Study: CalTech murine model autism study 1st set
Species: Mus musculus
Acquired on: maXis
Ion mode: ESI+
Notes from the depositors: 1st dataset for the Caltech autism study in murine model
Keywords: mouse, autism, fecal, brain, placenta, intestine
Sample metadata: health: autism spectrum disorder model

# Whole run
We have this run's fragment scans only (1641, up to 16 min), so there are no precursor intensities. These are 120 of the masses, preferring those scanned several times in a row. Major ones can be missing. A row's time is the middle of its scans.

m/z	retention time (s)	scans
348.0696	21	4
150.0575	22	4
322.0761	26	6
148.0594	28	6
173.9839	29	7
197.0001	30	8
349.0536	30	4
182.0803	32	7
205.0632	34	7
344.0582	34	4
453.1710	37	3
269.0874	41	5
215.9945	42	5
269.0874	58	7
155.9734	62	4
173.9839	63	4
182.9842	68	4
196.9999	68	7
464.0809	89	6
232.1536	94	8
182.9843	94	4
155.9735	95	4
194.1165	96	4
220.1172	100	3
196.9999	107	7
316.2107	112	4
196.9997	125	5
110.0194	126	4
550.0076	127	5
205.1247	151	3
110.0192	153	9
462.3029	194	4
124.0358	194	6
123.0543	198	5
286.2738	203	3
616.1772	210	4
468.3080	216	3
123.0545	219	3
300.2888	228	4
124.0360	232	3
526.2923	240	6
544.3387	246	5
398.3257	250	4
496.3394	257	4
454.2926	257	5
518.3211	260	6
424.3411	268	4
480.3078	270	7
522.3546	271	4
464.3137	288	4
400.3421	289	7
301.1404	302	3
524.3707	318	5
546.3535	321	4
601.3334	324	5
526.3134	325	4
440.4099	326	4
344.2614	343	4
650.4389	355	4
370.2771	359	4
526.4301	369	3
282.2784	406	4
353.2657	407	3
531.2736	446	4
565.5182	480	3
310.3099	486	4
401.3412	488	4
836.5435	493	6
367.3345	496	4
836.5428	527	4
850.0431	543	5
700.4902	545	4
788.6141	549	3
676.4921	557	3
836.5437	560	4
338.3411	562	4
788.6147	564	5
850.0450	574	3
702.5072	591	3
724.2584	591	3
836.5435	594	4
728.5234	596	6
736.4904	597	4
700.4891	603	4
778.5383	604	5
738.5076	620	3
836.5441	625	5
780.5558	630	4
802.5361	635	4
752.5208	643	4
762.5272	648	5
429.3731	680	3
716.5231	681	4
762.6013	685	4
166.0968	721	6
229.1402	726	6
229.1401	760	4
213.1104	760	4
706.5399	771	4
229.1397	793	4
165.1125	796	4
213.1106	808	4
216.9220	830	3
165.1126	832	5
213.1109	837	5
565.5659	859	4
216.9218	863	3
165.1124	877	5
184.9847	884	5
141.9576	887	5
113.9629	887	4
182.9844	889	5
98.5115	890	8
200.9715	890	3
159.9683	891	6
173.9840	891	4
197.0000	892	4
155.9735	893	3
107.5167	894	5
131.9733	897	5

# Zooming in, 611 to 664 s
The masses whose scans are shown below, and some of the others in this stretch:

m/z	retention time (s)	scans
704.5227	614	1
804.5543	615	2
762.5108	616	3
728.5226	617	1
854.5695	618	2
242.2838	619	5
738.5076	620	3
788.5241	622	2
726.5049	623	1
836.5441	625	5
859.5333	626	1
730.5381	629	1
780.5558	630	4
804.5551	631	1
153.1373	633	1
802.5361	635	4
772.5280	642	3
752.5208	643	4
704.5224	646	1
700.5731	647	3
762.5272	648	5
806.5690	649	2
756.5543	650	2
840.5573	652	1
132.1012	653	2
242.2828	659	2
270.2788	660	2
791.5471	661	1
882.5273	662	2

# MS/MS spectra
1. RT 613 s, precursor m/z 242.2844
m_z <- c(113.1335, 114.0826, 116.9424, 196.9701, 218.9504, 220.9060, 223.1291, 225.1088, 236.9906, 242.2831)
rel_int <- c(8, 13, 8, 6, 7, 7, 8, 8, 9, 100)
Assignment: Ion formula probably C16H36N+.

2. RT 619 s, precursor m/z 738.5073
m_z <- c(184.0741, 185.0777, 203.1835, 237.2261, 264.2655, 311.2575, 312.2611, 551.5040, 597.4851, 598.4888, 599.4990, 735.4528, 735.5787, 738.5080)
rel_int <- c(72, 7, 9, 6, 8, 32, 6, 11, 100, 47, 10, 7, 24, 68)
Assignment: Precursor ion composition C41H73NO8P+; no structure assigned.
Annotated peaks:
738.5080 = C41H73NO8P+ (precursor)
599.4990 = C39H67O4+
597.4851 = C39H65O4+
551.5040 = C38H65NO+•
311.2575 = C19H35O3+
264.2655 = C18H34N+

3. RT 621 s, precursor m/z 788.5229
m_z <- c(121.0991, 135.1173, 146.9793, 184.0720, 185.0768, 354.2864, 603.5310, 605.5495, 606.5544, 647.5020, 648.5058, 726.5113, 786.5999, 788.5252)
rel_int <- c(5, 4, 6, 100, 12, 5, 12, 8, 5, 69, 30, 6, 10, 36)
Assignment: Ion formula C45H75NO8P+; adduct and structure open. Likely class: Glycerophospholipids.
Annotated peaks:
788.5252 = C45H75NO8P+ (precursor)
726.5113 = C44H73NO5P+ loss of CH2O3
647.5020 = C43H67O4+
606.5544 = C42H72NO+
603.5310 = C39H71O4+
184.0720 = C5H15NO4P+
121.0991 = C9H13+

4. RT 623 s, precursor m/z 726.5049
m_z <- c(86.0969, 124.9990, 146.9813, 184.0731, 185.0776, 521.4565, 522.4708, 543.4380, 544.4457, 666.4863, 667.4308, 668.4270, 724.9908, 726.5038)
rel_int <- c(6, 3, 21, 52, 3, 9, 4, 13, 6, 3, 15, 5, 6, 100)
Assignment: Tentatively the lipid PC 32:4 (C40H72NO8P, [M+H]+). A better scan would help confirm this.
Annotated peaks:
726.5038 = C40H73NO8P+ (precursor)
668.4270 = C36H63NO8P+ loss of C4H10
667.4308 = C37H64O8P+ loss of C3H9N
543.4380 = C35H59O4+
124.9990 = C2H6O4P+
86.0969 = C5H12N+

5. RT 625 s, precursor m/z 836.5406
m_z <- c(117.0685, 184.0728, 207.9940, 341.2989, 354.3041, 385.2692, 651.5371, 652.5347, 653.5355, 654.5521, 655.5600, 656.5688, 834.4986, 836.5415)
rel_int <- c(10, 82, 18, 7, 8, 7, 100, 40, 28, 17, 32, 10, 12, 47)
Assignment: Ion formula C46H79NO10P+; adduct and structure open. Likely class: Glycerophospholipids.
Annotated peaks:
836.5415 = C46H79NO10P+ (precursor)
655.5600 = C43H75O4+
184.0728 = C5H15NO4P+
117.0685 = C9H9+

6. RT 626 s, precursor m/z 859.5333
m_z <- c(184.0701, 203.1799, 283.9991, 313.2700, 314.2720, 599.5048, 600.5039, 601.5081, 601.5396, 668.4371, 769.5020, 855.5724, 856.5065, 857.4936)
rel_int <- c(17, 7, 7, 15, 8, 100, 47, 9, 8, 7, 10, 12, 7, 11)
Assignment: Ion formula probably C45H80O13P+.

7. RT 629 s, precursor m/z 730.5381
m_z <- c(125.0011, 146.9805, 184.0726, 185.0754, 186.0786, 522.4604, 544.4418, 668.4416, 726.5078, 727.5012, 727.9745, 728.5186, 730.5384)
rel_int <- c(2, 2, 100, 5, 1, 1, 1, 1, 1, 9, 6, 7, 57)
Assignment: C40H77NO8P+; most likely C40H76NO8P as [M+H]+. No structure assigned. Likely class: Glycerophospholipids.
Annotated peaks:
730.5384 = C40H77NO8P+ (precursor)
184.0726 = C5H15NO4P+

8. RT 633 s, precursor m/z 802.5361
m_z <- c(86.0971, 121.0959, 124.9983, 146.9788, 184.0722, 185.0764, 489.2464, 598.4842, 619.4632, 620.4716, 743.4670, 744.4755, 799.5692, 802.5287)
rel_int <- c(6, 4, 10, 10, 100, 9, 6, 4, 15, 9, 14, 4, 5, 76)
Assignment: Ion formula C44H78NNaO8P+; adduct and structure open. Likely class: Glycerophospholipids. Another ion of the same compound would help confirm this.

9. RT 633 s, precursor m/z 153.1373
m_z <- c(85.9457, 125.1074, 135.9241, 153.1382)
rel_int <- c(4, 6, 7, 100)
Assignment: Ion formula probably C9H17N2+. A better scan would help confirm this.

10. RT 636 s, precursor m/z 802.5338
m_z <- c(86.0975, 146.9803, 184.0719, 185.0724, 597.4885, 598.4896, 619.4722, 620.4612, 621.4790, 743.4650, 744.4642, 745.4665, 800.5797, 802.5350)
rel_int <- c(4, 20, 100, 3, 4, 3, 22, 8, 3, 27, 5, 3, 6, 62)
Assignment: Ion formula C44H78NNaO8P+; adduct and structure open. Likely class: Glycerophospholipids.
Annotated peaks:
802.5350 = C44H78NNaO8P+ (precursor)
146.9803 = C2H5NaO4P+

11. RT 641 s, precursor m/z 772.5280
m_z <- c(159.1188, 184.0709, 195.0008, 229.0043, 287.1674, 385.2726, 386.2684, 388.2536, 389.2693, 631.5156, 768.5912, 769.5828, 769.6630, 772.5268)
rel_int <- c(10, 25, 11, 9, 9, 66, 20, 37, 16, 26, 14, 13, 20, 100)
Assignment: Ion formula C45H75NO7P+; adduct and structure open. Likely class: Glycerophospholipids.
Annotated peaks:
772.5268 = C45H75NO7P+ (precursor)
631.5156 = C40H72O3P+
389.2693 = C27H35NO+•
386.2684 = C24H36NO3+
385.2726 = C25H37O3+
184.0709 = C5H15NO4P+

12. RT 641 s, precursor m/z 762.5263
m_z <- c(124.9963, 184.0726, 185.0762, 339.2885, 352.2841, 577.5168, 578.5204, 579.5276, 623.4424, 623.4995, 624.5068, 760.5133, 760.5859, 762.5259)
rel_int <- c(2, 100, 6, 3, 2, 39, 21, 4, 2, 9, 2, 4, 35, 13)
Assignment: PS 34:1, C40H76NO10P, [M+H]+; phosphatidylserine by its class-specific fragments.
Annotated peaks:
762.5259 = C40H77NO10P+ (precursor)
578.5204 = C33H73NO4P+
577.5168 = C37H69O4+

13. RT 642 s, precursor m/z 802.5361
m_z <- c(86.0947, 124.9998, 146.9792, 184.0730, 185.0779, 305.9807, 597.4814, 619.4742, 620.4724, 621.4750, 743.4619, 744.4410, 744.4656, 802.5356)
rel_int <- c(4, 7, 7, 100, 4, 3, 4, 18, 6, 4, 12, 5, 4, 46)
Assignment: Ion formula C44H78NNaO8P+; adduct and structure open. Likely class: Glycerophospholipids.
Annotated peaks:
802.5356 = C44H78NNaO8P+ (precursor)
743.4619 = C41H69NaO8P+ loss of C3H9N

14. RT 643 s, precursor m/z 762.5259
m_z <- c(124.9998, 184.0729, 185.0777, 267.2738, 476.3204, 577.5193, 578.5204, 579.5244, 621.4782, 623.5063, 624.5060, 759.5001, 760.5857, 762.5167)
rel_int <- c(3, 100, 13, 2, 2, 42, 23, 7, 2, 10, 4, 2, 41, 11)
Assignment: Fragments are those of a phosphatidylserine. Mass fits PS 34:1, C40H76NO10P, as [M+H]+.
Annotated peaks:
762.5167 = C40H77NO10P+ (precursor)
624.5060 = C37H71NO4P+
578.5204 = C33H73NO4P+

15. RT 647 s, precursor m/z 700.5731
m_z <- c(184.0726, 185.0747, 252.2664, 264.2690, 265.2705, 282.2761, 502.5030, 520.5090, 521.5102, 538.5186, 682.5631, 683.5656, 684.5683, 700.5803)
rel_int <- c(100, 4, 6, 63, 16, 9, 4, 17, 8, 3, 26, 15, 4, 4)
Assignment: [M+H]+ of HexCer 18:1;O2/16:0, C40H77NO8 (rule-based lipid annotation).
Annotated peaks:
282.2761 = C18H36NO+
252.2664 = C17H34N+

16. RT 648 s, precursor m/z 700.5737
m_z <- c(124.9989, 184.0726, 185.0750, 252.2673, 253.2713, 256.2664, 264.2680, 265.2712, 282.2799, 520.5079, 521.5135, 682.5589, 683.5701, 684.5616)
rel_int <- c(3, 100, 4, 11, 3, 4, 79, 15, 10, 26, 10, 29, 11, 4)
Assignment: Lipid: HexCer 18:1;O2/16:0 (C40H77NO8, [M+H]+).
Annotated peaks:
682.5589 = C40H76NO7+ loss of H2O
520.5079 = C34H66NO2+
264.2680 = C18H34N+
252.2673 = C17H34N+

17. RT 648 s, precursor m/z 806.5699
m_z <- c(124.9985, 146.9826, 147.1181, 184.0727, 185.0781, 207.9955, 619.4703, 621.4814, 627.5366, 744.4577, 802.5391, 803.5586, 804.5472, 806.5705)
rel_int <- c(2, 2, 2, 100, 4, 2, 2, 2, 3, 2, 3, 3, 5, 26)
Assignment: Level 3: PC 38:6 | C46H80NO8P | [M+H]+. Sum composition; the individual chains are not resolved.
Annotated peaks:
806.5705 = C46H81NO8P+ (precursor)
184.0727 = C5H15NO4P+

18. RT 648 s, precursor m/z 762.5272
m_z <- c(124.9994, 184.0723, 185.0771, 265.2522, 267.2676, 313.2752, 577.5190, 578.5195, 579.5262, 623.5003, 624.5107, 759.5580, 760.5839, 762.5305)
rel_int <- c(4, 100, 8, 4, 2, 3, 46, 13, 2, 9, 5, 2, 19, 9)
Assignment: phosphatidylserine; PS 34:1; C40H76NO10P; [M+H]+.
Annotated peaks:
762.5305 = C40H77NO10P+ (precursor)
577.5190 = C37H69O4+
265.2522 = C18H33O+

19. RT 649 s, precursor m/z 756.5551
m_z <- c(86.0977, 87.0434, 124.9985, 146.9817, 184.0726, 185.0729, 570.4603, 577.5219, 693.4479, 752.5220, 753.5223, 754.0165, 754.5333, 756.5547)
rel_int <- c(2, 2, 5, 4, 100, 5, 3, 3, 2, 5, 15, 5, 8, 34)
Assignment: C42H79NO8P+; most likely C42H78NO8P as [M+H]+. No structure assigned. Likely class: Glycerophospholipids.
Annotated peaks:
756.5547 = C42H79NO8P+ (precursor)
184.0726 = C5H15NO4P+
124.9985 = C2H6O4P+

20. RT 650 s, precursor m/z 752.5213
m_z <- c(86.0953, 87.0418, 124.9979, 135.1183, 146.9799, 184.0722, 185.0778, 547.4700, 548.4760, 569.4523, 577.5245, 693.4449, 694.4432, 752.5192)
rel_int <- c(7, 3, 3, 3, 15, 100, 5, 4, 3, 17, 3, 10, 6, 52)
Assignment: [M+H]+ of PC 34:5, C42H74NO8P.
Annotated peaks:
752.5192 = C42H75NO8P+ (precursor)
694.4432 = C38H65NO8P+ loss of C4H10
693.4449 = C39H66O8P+ loss of C3H9N
184.0722 = C5H15NO4P+
86.0953 = C5H12N+

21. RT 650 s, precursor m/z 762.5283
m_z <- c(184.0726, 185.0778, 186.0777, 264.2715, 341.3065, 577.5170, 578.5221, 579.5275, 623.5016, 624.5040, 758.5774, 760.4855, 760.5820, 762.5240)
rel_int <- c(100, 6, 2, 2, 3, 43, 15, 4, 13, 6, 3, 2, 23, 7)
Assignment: Fragments are those of a phosphatidylserine. Mass fits PS 34:1, C40H76NO10P, as [M+H]+.
Annotated peaks:
762.5240 = C40H77NO10P+ (precursor)
577.5170 = C37H69O4+

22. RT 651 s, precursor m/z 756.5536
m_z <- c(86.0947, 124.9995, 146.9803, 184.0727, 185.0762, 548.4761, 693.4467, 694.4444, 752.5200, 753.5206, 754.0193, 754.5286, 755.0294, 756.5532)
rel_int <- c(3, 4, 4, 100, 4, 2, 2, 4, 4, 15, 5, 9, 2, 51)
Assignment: C42H79NO8P+; most likely C42H78NO8P as [M+H]+. No structure assigned. Likely class: Glycerophospholipids.
Annotated peaks:
756.5532 = C42H79NO8P+ (precursor)
184.0727 = C5H15NO4P+

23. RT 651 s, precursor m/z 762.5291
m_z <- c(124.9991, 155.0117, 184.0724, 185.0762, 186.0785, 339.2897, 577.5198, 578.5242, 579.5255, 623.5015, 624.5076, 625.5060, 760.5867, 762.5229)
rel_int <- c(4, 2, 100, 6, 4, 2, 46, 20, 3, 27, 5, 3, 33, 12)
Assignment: [M+H]+ of PS 34:1, C40H76NO10P (rule-based lipid annotation).

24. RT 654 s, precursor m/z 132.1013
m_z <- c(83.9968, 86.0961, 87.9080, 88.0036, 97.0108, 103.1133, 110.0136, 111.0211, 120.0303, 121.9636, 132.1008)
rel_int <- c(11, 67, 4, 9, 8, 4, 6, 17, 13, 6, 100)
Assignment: C6H14NO2+; most likely C6H13NO2 as [M+H]+. No structure assigned. Likely class: Carboxylic acids and derivatives.
Annotated peaks:
132.1008 = C6H14NO2+ (precursor)
86.0961 = C5H12N+ loss of CH2O2
Candidates for C6H13NO2 [M+H]+, with the chance of each:
Leucine, CC(C)CC(N)C(=O)O (8%)
Isoleucine, CCC(C)C(N)C(=O)O (4%)
other (88%)

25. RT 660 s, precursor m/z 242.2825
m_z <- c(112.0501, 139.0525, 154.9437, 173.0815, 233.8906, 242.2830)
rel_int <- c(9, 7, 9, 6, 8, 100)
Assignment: Ion formula probably C16H36N+.

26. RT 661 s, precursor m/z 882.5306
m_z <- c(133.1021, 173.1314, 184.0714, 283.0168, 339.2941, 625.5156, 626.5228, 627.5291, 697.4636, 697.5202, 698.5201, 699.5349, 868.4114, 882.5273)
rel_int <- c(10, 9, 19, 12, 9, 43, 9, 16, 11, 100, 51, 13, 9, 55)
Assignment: [M+H]+ of PS 44:11, C50H76NO10P (rule-based lipid annotation).
Annotated peaks:
882.5273 = C50H77NO10P+ (precursor)
627.5291 = C41H71O4+
173.1314 = C13H17+

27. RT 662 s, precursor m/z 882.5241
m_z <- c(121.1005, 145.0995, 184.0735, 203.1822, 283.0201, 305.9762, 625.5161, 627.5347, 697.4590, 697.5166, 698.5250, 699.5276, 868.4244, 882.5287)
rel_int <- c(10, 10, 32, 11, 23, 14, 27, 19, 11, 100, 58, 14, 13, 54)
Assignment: Level 3: PS 44:11 | C50H76NO10P | [M+H]+.
Annotated peaks:
882.5287 = C50H77NO10P+ (precursor)
145.0995 = C11H13+
121.1005 = C9H13+

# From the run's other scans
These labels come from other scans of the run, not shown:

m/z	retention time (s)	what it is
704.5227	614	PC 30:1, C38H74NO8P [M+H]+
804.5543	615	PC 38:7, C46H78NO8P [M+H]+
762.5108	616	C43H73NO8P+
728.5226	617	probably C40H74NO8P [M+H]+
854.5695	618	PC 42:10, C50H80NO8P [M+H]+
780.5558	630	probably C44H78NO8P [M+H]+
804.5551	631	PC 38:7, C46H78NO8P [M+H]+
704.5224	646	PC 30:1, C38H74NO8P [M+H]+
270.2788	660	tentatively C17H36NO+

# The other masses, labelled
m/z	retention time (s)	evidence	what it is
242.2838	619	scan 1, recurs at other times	tentatively C16H36N+ (perhaps background, or a peak's tail)
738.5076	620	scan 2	C41H73NO8P+
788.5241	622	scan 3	C45H75NO8P+
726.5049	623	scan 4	tentatively PC 32:4, C40H72NO8P [M+H]+
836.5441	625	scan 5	C46H79NO10P+
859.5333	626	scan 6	tentatively C45H80O13P+
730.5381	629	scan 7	probably C40H76NO8P [M+H]+
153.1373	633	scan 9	tentatively C9H17N2+
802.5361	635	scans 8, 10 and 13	probably C44H78NNaO8P+
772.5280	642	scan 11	C45H75NO7P+
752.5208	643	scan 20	PC 34:5, C42H74NO8P [M+H]+
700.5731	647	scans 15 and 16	HexCer 18:1;O2/16:0, C40H77NO8 [M+H]+
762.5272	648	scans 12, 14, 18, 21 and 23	PS 34:1, C40H76NO10P [M+H]+
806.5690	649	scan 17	PC 38:6, C46H80NO8P [M+H]+
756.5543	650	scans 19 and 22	probably C42H78NO8P [M+H]+
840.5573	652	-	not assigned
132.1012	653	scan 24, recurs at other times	probably C6H13NO2 [M+H]+ (perhaps background, or a peak's tail)
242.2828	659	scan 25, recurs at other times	tentatively C16H36N+ (perhaps background, or a peak's tail)
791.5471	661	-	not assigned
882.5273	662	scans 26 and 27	PS 44:11, C50H76NO10P [M+H]+